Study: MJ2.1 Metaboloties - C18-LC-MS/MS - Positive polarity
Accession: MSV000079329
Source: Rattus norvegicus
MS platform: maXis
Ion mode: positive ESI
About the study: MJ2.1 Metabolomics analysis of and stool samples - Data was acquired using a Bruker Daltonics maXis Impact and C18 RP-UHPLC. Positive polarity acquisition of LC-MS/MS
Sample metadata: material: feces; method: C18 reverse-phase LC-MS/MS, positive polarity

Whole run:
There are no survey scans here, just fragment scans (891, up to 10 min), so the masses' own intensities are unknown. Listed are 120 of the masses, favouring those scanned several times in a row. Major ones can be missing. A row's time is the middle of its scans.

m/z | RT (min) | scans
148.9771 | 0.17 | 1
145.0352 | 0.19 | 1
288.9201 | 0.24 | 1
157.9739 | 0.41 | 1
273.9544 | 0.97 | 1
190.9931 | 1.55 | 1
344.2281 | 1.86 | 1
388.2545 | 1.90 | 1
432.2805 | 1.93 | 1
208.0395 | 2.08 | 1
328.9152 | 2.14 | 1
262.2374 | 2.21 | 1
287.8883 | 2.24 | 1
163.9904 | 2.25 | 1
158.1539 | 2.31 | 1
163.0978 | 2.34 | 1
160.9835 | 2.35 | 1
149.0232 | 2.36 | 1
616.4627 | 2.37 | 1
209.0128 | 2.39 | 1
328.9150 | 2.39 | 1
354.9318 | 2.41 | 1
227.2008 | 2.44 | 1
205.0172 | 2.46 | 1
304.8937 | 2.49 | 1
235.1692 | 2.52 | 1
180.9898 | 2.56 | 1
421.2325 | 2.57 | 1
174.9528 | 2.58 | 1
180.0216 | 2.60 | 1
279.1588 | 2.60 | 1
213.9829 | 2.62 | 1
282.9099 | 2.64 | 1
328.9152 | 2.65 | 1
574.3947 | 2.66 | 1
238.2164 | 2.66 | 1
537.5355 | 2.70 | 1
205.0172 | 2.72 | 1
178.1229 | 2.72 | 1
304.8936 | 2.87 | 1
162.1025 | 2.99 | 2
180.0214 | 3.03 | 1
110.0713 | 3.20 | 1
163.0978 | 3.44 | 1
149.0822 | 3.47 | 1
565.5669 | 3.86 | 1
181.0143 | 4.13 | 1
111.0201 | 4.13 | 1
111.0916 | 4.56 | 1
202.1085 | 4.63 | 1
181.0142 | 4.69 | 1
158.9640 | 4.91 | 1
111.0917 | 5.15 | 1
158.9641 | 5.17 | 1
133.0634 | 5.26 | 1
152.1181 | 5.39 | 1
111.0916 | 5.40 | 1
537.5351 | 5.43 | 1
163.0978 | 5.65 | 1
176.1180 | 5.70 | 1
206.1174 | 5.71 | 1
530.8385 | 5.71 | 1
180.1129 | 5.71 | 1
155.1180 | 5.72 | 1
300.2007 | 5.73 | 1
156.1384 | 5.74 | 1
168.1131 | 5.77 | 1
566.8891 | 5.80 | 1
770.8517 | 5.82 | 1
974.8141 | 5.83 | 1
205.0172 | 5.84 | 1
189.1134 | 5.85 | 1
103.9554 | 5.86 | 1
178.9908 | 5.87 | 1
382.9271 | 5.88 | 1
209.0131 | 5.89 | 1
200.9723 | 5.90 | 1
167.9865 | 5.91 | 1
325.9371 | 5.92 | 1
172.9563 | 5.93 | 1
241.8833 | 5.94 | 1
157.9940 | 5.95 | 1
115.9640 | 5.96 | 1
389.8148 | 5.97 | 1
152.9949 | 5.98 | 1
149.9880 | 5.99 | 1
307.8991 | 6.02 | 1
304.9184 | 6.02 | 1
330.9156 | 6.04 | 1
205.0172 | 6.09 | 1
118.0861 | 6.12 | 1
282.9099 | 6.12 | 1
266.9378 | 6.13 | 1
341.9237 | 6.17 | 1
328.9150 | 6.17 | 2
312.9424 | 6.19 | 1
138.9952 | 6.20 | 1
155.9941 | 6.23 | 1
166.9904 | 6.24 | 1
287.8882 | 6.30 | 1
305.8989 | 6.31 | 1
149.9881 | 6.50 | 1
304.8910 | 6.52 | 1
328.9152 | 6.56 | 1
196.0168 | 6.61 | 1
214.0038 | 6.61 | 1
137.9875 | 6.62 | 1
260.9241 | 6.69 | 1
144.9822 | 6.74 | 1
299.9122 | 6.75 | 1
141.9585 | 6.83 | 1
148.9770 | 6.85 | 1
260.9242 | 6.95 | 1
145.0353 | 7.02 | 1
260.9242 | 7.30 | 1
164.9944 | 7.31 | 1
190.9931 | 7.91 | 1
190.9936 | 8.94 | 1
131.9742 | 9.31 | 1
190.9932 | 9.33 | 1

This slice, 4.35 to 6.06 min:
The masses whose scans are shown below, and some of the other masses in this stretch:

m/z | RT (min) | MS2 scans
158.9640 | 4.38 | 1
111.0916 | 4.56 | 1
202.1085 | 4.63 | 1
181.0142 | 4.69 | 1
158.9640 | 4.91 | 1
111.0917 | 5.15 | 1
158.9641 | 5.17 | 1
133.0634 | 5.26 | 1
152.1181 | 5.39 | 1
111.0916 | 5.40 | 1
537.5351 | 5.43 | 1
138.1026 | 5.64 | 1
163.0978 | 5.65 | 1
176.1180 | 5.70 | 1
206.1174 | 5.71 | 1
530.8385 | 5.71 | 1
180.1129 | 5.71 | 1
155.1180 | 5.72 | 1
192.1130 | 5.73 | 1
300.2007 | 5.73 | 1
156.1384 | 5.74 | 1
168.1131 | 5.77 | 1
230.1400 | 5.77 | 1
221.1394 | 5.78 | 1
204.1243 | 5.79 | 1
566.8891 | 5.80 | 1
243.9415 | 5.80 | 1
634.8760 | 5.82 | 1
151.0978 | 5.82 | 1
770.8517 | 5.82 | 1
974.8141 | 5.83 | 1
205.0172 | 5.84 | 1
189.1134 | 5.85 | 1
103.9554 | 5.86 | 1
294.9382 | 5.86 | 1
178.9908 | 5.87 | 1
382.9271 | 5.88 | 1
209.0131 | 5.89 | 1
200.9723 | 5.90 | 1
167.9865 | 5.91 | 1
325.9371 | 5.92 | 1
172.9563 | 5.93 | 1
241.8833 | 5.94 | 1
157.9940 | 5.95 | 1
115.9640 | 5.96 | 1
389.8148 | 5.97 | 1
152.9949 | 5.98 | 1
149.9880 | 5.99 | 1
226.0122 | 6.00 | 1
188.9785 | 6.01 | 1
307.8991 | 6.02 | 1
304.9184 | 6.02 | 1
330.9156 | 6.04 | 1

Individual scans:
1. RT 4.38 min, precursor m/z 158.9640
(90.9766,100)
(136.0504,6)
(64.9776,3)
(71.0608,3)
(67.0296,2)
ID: Reads as salt cluster ion.

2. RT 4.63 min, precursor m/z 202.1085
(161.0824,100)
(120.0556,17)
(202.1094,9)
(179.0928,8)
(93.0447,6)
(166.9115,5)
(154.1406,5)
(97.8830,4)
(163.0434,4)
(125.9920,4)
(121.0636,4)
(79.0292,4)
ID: The ion is C10H12N5+.
Peak assignments:
- 202.1094: C10H12N5+ (precursor)
- 161.0824: C8H9N4+ (C2H3N lost)
- 120.0556: C6H6N3+ (C4H6N2 lost)
- 93.0447: C5H5N2+

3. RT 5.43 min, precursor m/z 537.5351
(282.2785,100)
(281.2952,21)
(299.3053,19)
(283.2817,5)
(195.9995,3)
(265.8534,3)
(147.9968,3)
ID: Likely formula C34H68N2O2 ([M+H]+, ion C34H69N2O2+).
Peak assignments:
- 299.3053: C18H39N2O+
- 282.2785: C18H36NO+
- 281.2952: C18H37N2+
Ranked candidates for C34H68N2O2 [M+H]+:
- N-[2-(hexadecanoylamino)ethyl]hexadecanamide, CCCCCCCCCCCCCCCC(=O)NCCNC(=O)CCCCCCCCCCCCCCC (59%)
- other (41%)

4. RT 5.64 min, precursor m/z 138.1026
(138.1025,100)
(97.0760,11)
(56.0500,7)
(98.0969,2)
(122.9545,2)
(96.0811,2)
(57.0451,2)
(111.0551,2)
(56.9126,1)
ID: The ion is C7H12N3+.
Peak assignments:
- 138.1025: C7H12N3+ (precursor)
- 98.0969: C6H12N+ (CN2 lost)
- 97.0760: C5H9N2+ (C2H3N lost)
- 96.0811: C6H10N+ (CH2N2 lost)
- 57.0451: C2H5N2+ (C5H7N lost)
- 56.0500: C3H6N+ (C4H6N2 lost)

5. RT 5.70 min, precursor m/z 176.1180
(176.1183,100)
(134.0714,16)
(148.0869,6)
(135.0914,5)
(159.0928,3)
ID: The ion is C10H14N3+.
Peak assignments:
- 176.1183: C10H14N3+ (precursor)
- 148.0869: C8H10N3+ (C2H4 lost)
- 135.0914: C8H11N2+ (C2H3N lost)
- 134.0714: C7H8N3+ (C3H6 lost)

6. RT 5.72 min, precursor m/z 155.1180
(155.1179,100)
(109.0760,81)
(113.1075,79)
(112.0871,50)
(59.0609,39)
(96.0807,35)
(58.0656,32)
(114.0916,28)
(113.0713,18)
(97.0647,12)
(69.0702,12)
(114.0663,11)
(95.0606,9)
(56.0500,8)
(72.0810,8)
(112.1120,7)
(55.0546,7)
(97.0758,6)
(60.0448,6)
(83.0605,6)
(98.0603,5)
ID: The ion is C8H15N2O+.
Peak assignments:
- 155.1179: C8H15N2O+ (precursor)
- 114.0916: C6H12NO+ (C2H3N lost)
- 113.1075: C6H13N2+ (C2H2O lost)
- 113.0713: C5H9N2O+ (C3H6 lost)
- 112.1120: C7H14N+ (HNCO lost)
- 109.0760: C6H9N2+ (C2H6O lost)
- 98.0603: C5H8NO+ (C3H7N lost)
- 97.0758: C5H9N2+ (C3H6O lost)
- 97.0647: C6H9O+ (C2H6N2 lost)
- 96.0807: C6H10N+ (C2H5NO lost)
- 95.0606: C5H7N2+ (C3H8O lost)
- 83.0605: C4H7N2+ (C4H8O lost)
- 72.0810: C4H10N+ (C4H5NO lost)
- 69.0702: C5H9+ (C3H6N2O lost)
- 60.0448: C2H6NO+ (C6H9N lost)
- 59.0609: C2H7N2+ (C6H8O lost)
- 58.0656: C3H8N+ (C5H7NO lost)
- 56.0500: C3H6N+ (C5H9NO lost)
- 55.0546: C4H7+

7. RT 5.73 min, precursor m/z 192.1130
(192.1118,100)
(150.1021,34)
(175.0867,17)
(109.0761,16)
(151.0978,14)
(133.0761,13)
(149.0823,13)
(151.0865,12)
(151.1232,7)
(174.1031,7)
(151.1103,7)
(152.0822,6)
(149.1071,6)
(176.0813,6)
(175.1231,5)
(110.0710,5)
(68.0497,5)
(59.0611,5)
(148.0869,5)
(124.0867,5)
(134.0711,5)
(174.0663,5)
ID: Ion formula probably C10H14N3O+.
Peak assignments:
- 192.1118: C10H14N3O+ (precursor)
- 176.0813: C9H10N3O+ (CH4 lost)
- 175.0867: C10H11N2O+ (NH3 lost)
- 174.1031: C10H12N3+ (H2O lost)
- 152.0822: C7H10N3O+ (C3H4 lost)
- 151.1103: C8H13N3+•
- 151.0865: C8H11N2O+ (C2H3N lost)
- 150.1021: C8H12N3+ (C2H2O lost)
- 149.1071: C9H13N2+ (HNCO lost)
- 148.0869: C8H10N3+ (C2H4O lost)
- 134.0711: C7H8N3+ (C3H6O lost)
- 133.0761: C8H9N2+ (C2H5NO lost)
- 124.0867: C6H10N3+ (C4H4O lost)
- 110.0710: C5H8N3+ (C5H6O lost)
- 109.0761: C6H9N2+ (C4H5NO lost)
- 68.0497: C4H6N+
- 59.0611: C2H7N2+

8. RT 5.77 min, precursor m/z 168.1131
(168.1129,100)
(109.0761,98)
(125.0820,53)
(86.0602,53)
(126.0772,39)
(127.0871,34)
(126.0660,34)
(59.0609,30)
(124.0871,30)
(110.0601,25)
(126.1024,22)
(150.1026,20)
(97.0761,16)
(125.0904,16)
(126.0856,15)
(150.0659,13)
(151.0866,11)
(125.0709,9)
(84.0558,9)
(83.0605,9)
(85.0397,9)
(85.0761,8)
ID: The ion is C8H14N3O+.
Peak assignments:
- 168.1129: C8H14N3O+ (precursor)
- 151.0866: C8H11N2O+ (NH3 lost)
- 150.1026: C8H12N3+ (H2O lost)
- 127.0871: C6H11N2O+ (C2H3N lost)
- 126.1024: C6H12N3+ (C2H2O lost)
- 126.0660: C5H8N3O+ (C3H6 lost)
- 125.0709: C6H9N2O+ (C2H5N lost)
- 124.0871: C6H10N3+ (C2H4O lost)
- 110.0601: C6H8NO+ (C2H6N2 lost)
- 109.0761: C6H9N2+ (C2H5NO lost)
- 97.0761: C5H9N2+ (C3H5NO lost)
- 86.0602: C4H8NO+ (C4H6N2 lost)
- 85.0761: C4H9N2+ (C4H5NO lost)
- 85.0397: C3H5N2O+ (C5H9N lost)
- 84.0558: C3H6N3+ (C5H8O lost)
- 83.0605: C4H7N2+ (C4H7NO lost)
- 59.0609: C2H7N2+

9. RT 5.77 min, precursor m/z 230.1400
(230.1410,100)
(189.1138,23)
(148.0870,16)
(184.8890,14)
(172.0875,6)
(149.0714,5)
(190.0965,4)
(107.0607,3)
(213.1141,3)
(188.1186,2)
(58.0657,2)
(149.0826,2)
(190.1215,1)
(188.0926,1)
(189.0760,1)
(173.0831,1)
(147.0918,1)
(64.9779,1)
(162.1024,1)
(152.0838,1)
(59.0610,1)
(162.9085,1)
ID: The ion is C12H16N5+.
Peak assignments:
- 230.1410: C12H16N5+ (precursor)
- 213.1141: C12H13N4+ (NH3 lost)
- 189.1138: C10H13N4+ (C2H3N lost)
- 188.1186: C11H14N3+ (CH2N2 lost)
- 188.0926: C9H10N5+ (C3H6 lost)
- 172.0875: C10H10N3+ (C2H6N2 lost)
- 149.0826: C7H9N4+ (C5H7N lost)
- 148.0870: C8H10N3+ (C4H6N2 lost)
- 107.0607: C6H7N2+
- 58.0657: C3H8N+

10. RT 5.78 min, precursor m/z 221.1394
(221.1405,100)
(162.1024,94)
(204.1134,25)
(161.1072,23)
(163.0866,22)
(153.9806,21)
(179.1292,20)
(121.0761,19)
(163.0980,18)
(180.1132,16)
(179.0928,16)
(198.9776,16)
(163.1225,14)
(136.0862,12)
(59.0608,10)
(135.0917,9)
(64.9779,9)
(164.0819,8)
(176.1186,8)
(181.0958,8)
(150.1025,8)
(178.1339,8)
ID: The ion is C11H17N4O+. This ion alone may not settle the call.
Peak assignments:
- 221.1405: C11H17N4O+ (precursor)
- 204.1134: C11H14N3O+ (NH3 lost)
- 180.1132: C9H14N3O+ (C2H3N lost)
- 179.1292: C9H15N4+ (C2H2O lost)
- 179.0928: C8H11N4O+ (C3H6 lost)
- 178.1339: C10H16N3+ (HNCO lost)
- 176.1186: C10H14N3+ (CH3NO lost)
- 164.0819: C8H10N3O+ (C3H7N lost)
- 163.1225: C10H15N2+ (CH2N2O lost)
- 163.0980: C8H11N4+ (C3H6O lost)
- 163.0866: C9H11N2O+ (C2H6N2 lost)
- 162.1024: C9H12N3+ (C2H5NO lost)
- 161.1072: C10H13N2+ (CH4N2O lost)
- 150.1025: C8H12N3+ (C3H5NO lost)
- 136.0862: C7H10N3+ (C4H7NO lost)
- 135.0917: C8H11N2+ (C3H6N2O lost)
- 121.0761: C7H9N2+
- 59.0608: C2H7N2+

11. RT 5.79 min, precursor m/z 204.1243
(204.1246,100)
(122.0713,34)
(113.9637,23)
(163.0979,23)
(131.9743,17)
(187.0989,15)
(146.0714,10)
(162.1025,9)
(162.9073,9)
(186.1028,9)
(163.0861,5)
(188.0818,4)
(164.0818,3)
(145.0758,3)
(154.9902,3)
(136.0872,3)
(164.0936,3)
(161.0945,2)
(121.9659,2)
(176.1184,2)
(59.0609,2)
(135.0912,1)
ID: The ion is C10H14N5+.
Peak assignments:
- 204.1246: C10H14N5+ (precursor)
- 164.0936: C7H10N5+ (C3H4 lost)
- 163.0979: C8H11N4+ (C2H3N lost)
- 163.0861: C7H9N5+•
- 162.1025: C9H12N3+ (CH2N2 lost)
- 146.0714: C8H8N3+ (C2H6N2 lost)
- 145.0758: C9H9N2+ (CH5N3 lost)
- 136.0872: C7H10N3+ (C3H4N2 lost)
- 135.0912: C8H11N2+ (C2H3N3 lost)
- 122.0713: C6H8N3+ (C4H6N2 lost)
- 59.0609: C2H7N2+

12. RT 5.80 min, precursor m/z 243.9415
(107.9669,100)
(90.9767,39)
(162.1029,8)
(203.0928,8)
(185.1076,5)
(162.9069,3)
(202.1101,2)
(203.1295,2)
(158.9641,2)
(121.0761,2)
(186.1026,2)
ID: Reads as inorganic or metal-containing ion.

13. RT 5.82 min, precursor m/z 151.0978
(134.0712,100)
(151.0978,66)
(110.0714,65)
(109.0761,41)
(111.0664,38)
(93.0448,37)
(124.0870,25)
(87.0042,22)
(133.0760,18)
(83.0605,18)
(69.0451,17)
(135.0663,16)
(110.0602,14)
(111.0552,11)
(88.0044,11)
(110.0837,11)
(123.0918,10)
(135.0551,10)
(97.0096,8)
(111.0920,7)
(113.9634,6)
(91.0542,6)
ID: The ion is C7H11N4+.
Peak assignments:
- 151.0978: C7H11N4+ (precursor)
- 135.0663: C6H7N4+ (CH4 lost)
- 134.0712: C7H8N3+ (NH3 lost)
- 124.0870: C6H10N3+ (HCN lost)
- 111.0920: C6H11N2+ (CN2 lost)
- 111.0664: C4H7N4+ (C3H4 lost)
- 110.0714: C5H8N3+ (C2H3N lost)
- 109.0761: C6H9N2+ (CH2N2 lost)
- 93.0448: C5H5N2+ (C2H6N2 lost)
- 83.0605: C4H7N2+ (C3H4N2 lost)
- 69.0451: C3H5N2+ (C4H6N2 lost)

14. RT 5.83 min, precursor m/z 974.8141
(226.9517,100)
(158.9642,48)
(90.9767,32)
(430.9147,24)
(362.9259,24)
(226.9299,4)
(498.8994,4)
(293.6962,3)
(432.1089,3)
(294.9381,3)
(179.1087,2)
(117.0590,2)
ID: Reads as salt cluster ion.

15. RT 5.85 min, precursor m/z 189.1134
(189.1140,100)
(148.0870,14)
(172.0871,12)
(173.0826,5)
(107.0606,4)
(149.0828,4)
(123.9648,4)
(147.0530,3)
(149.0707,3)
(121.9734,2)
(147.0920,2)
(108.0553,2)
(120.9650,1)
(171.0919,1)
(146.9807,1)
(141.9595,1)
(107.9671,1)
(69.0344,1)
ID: The ion is C10H13N4+.
Peak assignments:
- 189.1140: C10H13N4+ (precursor)
- 173.0826: C9H9N4+ (CH4 lost)
- 172.0871: C10H10N3+ (NH3 lost)
- 149.0828: C7H9N4+ (C3H4 lost)
- 148.0870: C8H10N3+ (C2H3N lost)
- 147.0920: C9H11N2+ (CH2N2 lost)
- 108.0553: C5H6N3+ (C5H7N lost)
- 107.0606: C6H7N2+ (C4H6N2 lost)

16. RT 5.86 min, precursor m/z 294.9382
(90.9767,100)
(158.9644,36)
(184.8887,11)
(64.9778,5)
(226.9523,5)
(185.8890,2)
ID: Reads as salt cluster ion.

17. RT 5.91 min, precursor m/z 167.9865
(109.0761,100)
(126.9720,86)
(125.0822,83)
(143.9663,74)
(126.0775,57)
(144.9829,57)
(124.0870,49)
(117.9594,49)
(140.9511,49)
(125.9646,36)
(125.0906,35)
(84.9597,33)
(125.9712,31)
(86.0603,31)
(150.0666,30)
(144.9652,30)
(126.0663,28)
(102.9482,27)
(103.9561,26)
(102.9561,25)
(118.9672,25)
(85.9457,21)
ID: Reads as inorganic or metal-containing ion. This scan alone may not settle the call.

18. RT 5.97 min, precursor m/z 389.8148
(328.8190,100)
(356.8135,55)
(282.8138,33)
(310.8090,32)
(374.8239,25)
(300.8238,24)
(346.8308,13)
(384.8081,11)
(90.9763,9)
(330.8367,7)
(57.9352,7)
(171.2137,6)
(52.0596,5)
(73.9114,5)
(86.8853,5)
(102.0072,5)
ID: Reads as inorganic or metal-containing ion.

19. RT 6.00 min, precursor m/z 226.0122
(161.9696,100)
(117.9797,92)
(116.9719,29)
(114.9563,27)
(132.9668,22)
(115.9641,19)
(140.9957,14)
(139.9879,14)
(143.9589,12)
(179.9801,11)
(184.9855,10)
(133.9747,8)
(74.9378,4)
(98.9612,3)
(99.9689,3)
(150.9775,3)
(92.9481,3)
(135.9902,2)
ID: Reads as inorganic or metal-containing ion.

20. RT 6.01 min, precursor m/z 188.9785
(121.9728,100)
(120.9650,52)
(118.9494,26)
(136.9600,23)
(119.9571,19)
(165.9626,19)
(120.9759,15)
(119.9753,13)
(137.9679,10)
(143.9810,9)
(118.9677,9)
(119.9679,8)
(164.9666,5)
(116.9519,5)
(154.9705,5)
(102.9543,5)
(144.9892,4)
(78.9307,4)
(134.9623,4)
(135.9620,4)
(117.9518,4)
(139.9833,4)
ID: Reads as inorganic or metal-containing ion.

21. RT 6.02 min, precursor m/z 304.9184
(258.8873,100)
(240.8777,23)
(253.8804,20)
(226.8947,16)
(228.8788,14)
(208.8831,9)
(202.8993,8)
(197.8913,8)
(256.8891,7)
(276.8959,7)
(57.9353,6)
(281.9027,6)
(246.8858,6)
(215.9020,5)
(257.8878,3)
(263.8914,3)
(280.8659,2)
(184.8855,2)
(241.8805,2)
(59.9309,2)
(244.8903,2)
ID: Reads as inorganic or metal-containing ion.

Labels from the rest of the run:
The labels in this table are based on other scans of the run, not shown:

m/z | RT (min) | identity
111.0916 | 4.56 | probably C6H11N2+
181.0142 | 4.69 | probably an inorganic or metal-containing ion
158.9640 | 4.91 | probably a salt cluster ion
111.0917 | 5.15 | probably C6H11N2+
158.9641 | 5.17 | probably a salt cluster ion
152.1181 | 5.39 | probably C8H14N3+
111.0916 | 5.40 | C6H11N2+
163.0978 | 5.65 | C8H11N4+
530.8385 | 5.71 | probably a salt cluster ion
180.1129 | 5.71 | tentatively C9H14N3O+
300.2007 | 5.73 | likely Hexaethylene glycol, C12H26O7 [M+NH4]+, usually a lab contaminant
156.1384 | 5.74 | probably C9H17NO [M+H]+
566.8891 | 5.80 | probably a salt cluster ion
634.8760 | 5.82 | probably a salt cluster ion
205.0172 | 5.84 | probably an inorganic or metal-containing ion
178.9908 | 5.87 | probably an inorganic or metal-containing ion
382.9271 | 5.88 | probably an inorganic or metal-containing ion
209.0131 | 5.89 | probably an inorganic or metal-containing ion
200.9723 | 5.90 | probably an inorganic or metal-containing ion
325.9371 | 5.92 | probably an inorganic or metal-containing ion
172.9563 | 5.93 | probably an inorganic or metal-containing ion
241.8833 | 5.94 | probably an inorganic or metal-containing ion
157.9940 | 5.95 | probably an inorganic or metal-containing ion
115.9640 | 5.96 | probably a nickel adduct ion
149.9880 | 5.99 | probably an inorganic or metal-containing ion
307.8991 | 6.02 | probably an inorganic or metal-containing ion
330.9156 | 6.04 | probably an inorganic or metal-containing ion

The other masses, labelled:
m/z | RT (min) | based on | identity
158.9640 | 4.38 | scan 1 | probably a salt cluster ion
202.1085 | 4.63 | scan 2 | C10H12N5+
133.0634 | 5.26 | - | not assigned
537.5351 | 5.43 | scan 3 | probably C34H68N2O2 [M+H]+
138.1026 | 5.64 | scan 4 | C7H12N3+
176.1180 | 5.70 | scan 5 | C10H14N3+
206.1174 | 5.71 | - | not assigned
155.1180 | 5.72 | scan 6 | C8H15N2O+
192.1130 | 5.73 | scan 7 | tentatively C10H14N3O+
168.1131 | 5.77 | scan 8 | C8H14N3O+
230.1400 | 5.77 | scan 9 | C12H16N5+
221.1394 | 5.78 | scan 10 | probably C11H17N4O+
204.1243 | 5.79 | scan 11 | C10H14N5+
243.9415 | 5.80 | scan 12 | probably an inorganic or metal-containing ion
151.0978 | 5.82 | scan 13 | C7H11N4+
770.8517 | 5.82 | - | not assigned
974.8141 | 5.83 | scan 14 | probably a salt cluster ion
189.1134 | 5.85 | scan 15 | C10H13N4+
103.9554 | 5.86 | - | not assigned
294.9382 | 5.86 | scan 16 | probably a salt cluster ion
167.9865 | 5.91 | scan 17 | probably an inorganic or metal-containing ion
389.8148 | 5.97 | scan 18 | probably an inorganic or metal-containing ion
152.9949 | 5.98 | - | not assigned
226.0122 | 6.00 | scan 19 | probably an inorganic or metal-containing ion
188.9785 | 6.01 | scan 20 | probably an inorganic or metal-containing ion
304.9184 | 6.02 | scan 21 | probably an inorganic or metal-containing ion